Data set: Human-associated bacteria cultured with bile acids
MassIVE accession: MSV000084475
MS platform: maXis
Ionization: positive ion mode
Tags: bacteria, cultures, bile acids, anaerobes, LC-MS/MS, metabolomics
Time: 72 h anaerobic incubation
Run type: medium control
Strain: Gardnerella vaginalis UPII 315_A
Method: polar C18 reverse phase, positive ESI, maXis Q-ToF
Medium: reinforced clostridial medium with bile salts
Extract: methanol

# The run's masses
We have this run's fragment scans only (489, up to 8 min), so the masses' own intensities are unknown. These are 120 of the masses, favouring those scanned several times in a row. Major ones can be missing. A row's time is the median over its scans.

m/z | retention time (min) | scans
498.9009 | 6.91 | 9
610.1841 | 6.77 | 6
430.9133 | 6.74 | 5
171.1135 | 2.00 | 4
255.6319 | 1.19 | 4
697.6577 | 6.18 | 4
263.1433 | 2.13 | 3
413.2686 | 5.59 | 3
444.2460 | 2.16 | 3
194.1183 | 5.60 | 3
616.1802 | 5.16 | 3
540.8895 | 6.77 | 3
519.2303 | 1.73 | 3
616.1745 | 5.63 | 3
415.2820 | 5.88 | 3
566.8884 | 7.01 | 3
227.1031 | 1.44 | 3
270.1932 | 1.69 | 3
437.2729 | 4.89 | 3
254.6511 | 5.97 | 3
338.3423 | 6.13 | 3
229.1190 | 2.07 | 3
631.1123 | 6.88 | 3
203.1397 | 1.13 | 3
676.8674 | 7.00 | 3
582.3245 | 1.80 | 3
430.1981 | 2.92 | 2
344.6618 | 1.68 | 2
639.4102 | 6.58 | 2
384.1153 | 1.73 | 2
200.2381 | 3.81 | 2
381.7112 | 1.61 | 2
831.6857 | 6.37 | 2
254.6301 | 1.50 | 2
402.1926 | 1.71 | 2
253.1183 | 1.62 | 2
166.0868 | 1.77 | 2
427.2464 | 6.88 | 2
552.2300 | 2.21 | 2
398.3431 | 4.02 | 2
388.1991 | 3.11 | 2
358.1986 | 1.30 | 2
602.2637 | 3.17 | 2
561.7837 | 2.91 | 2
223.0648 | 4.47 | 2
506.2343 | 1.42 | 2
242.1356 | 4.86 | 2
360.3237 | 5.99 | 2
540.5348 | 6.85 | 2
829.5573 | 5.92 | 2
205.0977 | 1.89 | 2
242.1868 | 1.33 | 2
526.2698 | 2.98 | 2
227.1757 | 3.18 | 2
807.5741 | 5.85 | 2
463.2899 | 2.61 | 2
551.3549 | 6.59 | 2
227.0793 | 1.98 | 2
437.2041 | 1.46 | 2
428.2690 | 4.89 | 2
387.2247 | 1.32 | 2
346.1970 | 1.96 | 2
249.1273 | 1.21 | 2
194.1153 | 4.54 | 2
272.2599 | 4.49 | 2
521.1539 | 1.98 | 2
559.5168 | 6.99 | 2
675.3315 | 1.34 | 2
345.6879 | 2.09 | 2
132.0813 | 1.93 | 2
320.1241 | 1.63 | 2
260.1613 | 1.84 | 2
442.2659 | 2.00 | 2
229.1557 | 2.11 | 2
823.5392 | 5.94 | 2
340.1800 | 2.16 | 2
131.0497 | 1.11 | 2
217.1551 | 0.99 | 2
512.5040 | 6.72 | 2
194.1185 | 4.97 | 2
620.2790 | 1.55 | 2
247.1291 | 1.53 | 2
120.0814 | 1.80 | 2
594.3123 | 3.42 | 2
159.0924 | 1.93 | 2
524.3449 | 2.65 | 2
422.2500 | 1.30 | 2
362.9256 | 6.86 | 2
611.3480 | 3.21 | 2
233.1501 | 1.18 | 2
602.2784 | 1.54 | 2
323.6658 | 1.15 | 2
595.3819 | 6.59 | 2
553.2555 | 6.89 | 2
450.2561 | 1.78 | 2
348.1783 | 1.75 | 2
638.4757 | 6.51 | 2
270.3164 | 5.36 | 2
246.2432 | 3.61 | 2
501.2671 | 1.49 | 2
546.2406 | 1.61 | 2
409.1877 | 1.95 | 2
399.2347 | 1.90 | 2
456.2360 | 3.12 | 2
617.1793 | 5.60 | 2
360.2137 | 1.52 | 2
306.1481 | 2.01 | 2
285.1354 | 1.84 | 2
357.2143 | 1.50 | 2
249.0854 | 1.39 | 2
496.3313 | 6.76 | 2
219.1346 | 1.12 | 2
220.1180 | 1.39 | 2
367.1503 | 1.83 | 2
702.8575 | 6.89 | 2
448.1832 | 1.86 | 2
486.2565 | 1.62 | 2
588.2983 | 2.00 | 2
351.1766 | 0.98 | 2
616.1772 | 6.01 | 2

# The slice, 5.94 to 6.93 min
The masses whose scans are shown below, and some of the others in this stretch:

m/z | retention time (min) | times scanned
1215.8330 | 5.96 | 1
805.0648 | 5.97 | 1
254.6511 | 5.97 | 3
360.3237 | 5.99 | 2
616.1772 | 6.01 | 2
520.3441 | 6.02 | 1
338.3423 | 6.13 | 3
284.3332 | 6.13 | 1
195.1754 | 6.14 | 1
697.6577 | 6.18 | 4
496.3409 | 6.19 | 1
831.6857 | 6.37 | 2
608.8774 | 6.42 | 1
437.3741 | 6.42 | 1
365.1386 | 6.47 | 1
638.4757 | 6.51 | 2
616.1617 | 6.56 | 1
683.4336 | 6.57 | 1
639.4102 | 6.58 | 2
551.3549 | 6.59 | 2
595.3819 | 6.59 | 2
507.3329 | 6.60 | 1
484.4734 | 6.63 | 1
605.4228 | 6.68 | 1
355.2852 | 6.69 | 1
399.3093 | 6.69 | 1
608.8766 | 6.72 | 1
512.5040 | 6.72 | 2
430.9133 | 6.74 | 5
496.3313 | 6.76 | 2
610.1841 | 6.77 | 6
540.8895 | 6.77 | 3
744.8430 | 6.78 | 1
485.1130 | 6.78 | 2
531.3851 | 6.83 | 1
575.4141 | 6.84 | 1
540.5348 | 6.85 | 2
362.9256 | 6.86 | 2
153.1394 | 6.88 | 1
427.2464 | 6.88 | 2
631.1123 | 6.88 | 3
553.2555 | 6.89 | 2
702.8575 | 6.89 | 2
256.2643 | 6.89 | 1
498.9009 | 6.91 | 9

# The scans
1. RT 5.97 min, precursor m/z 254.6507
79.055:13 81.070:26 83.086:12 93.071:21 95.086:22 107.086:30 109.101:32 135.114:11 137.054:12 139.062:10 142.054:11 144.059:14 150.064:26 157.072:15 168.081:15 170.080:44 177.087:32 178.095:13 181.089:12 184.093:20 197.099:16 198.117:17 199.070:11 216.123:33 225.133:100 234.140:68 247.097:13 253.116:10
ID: No confident formula. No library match.

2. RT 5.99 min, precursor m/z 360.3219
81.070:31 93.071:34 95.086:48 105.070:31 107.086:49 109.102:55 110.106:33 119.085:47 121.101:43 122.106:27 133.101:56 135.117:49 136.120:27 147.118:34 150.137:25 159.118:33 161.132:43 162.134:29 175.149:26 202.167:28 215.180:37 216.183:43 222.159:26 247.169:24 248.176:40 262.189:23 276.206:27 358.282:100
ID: Small ions: 147.118 C11H15+, 135.117 C10H15+, 133.101 C10H13+, 121.101 C9H13+, 119.085 C9H11+, 107.086 C8H11+, 105.070 C8H9+, 95.086 C7H11+, 93.071 C7H9+, 81.070 C6H9+. No confident formula. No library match.

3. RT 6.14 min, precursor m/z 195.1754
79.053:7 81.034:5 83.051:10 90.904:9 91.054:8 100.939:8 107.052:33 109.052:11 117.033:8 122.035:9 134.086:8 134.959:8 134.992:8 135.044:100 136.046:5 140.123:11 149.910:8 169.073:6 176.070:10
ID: The ion is C13H23O+. A better scan would help confirm this. Much of the strong signal is not assigned to this ion.

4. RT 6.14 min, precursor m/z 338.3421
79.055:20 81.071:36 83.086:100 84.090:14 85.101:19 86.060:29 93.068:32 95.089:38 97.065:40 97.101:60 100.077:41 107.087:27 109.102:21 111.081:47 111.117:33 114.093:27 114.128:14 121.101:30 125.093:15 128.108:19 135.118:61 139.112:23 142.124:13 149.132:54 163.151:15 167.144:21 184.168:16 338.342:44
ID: Likely formula C22H43NO ([M+H]+, ion C22H44NO+). Likely class: Fatty Acyls.
Peak assignments:
- m/z 338.342 precursor
- m/z 167.144 C11H19O+ (loss of C11H25N)
- m/z 149.132 C11H17+
- m/z 139.112 C9H15O+ (loss of C13H29N)
- m/z 135.118 C10H15+
- m/z 128.108 C7H14NO+
- m/z 121.101 C9H13+
- m/z 114.128 C7H16N+
- m/z 111.117 C8H15+
- m/z 111.081 C7H11O+
- m/z 97.101 C7H13+
- m/z 97.065 C6H9O+
- m/z 86.060 C4H8NO+
- m/z 85.101 C6H13+
- m/z 83.086 C6H11+
- m/z 81.071 C6H9+
- m/z 79.055 C6H7+

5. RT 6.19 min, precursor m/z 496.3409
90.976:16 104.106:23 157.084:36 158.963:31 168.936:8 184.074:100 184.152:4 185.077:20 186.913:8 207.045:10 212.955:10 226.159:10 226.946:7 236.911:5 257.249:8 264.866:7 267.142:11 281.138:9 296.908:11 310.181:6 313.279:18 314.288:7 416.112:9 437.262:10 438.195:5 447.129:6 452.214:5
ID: The ion is C24H51NO7P+.

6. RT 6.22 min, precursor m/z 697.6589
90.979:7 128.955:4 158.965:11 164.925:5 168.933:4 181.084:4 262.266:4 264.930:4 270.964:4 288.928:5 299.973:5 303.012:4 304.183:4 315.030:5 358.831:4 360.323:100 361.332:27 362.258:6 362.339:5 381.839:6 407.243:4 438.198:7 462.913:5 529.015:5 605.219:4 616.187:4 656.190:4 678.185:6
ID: Comes out with scan 4, and the two masses fit one molecule, C22H43NO, as [M+H]+ there and [2M+Na]+ here. The ion is then C44H86N2NaO2+.
Peak assignments:
- m/z 362.339 C22H45NNaO+
- m/z 360.323 C22H43NNaO+
- m/z 90.979 C3NaO2+

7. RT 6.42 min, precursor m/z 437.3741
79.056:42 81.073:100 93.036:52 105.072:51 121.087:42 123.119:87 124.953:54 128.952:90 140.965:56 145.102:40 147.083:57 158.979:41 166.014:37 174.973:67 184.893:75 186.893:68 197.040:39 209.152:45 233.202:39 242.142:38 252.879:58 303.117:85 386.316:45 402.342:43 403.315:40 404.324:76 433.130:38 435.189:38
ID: Small ions: 145.102 C11H13+. No confident formula. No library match.

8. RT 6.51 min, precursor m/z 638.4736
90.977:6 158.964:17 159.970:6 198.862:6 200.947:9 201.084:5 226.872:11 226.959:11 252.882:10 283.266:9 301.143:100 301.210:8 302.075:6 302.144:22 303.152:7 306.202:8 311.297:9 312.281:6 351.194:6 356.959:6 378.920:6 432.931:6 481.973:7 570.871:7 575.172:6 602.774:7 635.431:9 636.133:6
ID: Ion formula probably C33H69NO8P+. A better scan would help confirm this.

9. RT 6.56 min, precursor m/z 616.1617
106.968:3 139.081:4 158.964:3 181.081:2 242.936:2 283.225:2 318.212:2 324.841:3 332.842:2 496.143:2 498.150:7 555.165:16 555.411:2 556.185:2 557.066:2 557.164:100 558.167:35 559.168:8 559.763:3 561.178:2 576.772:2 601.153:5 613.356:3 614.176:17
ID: No confident formula. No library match.

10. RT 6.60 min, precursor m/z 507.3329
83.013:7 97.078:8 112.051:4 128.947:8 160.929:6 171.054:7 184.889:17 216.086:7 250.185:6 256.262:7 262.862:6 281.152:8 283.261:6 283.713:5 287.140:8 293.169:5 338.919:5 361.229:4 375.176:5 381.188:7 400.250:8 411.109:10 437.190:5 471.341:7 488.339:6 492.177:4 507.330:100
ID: Ion formula probably C29H47O7+. A better scan would help confirm this.

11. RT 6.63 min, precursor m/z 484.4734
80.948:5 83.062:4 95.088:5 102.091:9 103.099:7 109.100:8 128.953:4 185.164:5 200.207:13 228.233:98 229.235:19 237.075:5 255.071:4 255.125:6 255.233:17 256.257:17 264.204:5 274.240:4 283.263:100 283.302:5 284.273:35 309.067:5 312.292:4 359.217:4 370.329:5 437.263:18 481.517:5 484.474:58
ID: Ion formula probably C30H62NO3+.
Peak assignments:
- m/z 484.474 precursor
- m/z 283.263 C18H35O2+
- m/z 255.233 C16H31O2+
- m/z 228.233 C14H30NO+
- m/z 102.091 C5H12NO+

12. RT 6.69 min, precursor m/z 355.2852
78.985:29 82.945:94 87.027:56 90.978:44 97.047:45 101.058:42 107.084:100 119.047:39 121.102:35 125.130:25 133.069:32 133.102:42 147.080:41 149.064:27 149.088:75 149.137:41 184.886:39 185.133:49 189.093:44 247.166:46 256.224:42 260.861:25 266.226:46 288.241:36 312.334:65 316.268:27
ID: Small ions: 133.102 C10H13+, 121.102 C9H13+. No confident formula. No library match.

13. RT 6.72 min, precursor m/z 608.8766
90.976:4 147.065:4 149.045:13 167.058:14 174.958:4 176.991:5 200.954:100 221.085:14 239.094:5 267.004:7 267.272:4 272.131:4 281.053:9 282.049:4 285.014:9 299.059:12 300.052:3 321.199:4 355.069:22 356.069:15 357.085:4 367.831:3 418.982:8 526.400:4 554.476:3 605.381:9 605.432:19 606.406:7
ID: Reads as inorganic or metal-containing ion. A better scan would help confirm this.

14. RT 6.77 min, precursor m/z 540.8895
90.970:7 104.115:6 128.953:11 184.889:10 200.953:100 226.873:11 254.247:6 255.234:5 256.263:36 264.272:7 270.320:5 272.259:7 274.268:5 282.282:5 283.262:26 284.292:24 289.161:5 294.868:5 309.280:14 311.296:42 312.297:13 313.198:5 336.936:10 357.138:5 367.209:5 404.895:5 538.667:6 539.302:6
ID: Reads as inorganic or metal-containing ion. A better scan would help confirm this.

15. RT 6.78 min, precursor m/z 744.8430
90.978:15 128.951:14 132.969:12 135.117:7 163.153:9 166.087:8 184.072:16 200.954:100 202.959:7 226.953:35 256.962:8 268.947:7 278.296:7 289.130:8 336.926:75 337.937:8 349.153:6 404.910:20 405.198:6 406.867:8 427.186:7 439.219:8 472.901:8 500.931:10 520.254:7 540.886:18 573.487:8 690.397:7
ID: Small ions: 166.087 C9H12NO2+, 135.117 C10H15+. No confident formula. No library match.

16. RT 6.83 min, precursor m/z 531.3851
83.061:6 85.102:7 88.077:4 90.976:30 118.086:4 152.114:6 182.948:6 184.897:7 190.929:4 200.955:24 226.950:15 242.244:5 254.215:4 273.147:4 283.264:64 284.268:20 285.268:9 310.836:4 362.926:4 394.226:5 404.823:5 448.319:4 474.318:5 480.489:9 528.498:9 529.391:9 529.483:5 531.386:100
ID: Small ions: 118.086 C5H12NO2+, 88.077 C4H10NO+, 85.102 C6H13+, 83.061 C4H7N2+. No confident formula. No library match.

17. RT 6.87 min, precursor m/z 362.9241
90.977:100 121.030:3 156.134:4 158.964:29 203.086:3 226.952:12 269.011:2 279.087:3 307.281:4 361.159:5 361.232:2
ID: Reads as salt cluster ion.

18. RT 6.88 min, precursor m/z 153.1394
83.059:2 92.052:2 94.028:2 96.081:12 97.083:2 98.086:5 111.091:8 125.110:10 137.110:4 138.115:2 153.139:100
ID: The ion is C9H17N2+. A better scan would help confirm this.

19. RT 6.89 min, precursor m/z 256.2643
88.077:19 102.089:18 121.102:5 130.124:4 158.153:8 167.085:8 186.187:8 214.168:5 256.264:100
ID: The ion is C16H34NO+. A better scan would help confirm this.

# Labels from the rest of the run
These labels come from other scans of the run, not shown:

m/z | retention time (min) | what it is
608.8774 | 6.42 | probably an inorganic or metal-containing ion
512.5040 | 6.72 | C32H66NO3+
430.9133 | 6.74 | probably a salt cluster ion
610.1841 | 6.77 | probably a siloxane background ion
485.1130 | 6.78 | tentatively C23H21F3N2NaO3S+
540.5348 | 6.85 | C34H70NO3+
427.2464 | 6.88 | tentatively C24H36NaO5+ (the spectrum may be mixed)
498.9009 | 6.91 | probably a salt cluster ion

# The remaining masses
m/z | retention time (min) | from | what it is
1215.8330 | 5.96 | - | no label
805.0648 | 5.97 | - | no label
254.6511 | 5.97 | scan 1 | no label
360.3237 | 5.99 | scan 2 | no label
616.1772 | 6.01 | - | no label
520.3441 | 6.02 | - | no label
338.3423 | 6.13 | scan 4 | probably C22H43NO [M+H]+
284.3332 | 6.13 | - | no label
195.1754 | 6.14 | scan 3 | probably C13H23O+ (the spectrum may be mixed)
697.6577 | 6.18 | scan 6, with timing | probably [2M+Na]+ of the molecule that gives 338.3423 (C22H43NO)
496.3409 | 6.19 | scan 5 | probably C24H51NO7P+
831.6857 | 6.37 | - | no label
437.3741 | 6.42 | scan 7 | no label
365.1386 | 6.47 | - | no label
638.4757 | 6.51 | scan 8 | tentatively C33H69NO8P+
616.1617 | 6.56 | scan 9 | no label
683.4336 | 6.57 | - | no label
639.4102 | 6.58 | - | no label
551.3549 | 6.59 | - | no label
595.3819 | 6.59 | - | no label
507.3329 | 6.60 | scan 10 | tentatively C29H47O7+
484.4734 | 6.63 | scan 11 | tentatively C30H62NO3+
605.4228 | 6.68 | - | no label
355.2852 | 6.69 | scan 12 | no label
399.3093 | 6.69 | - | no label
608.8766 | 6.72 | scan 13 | probably an inorganic or metal-containing ion
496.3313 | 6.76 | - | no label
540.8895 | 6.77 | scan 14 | probably an inorganic or metal-containing ion
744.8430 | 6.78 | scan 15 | no label
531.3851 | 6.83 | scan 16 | no label
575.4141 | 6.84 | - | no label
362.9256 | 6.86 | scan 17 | probably a salt cluster ion
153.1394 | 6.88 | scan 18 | probably C9H17N2+
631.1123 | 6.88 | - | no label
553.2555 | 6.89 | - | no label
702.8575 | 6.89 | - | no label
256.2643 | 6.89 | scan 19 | probably C16H34NO+

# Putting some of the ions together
- At 6.13 min, 2 masses probably come from one molecule, C22H43NO: 338.3423 [M+H]+ and 697.6577 [2M+Na]+.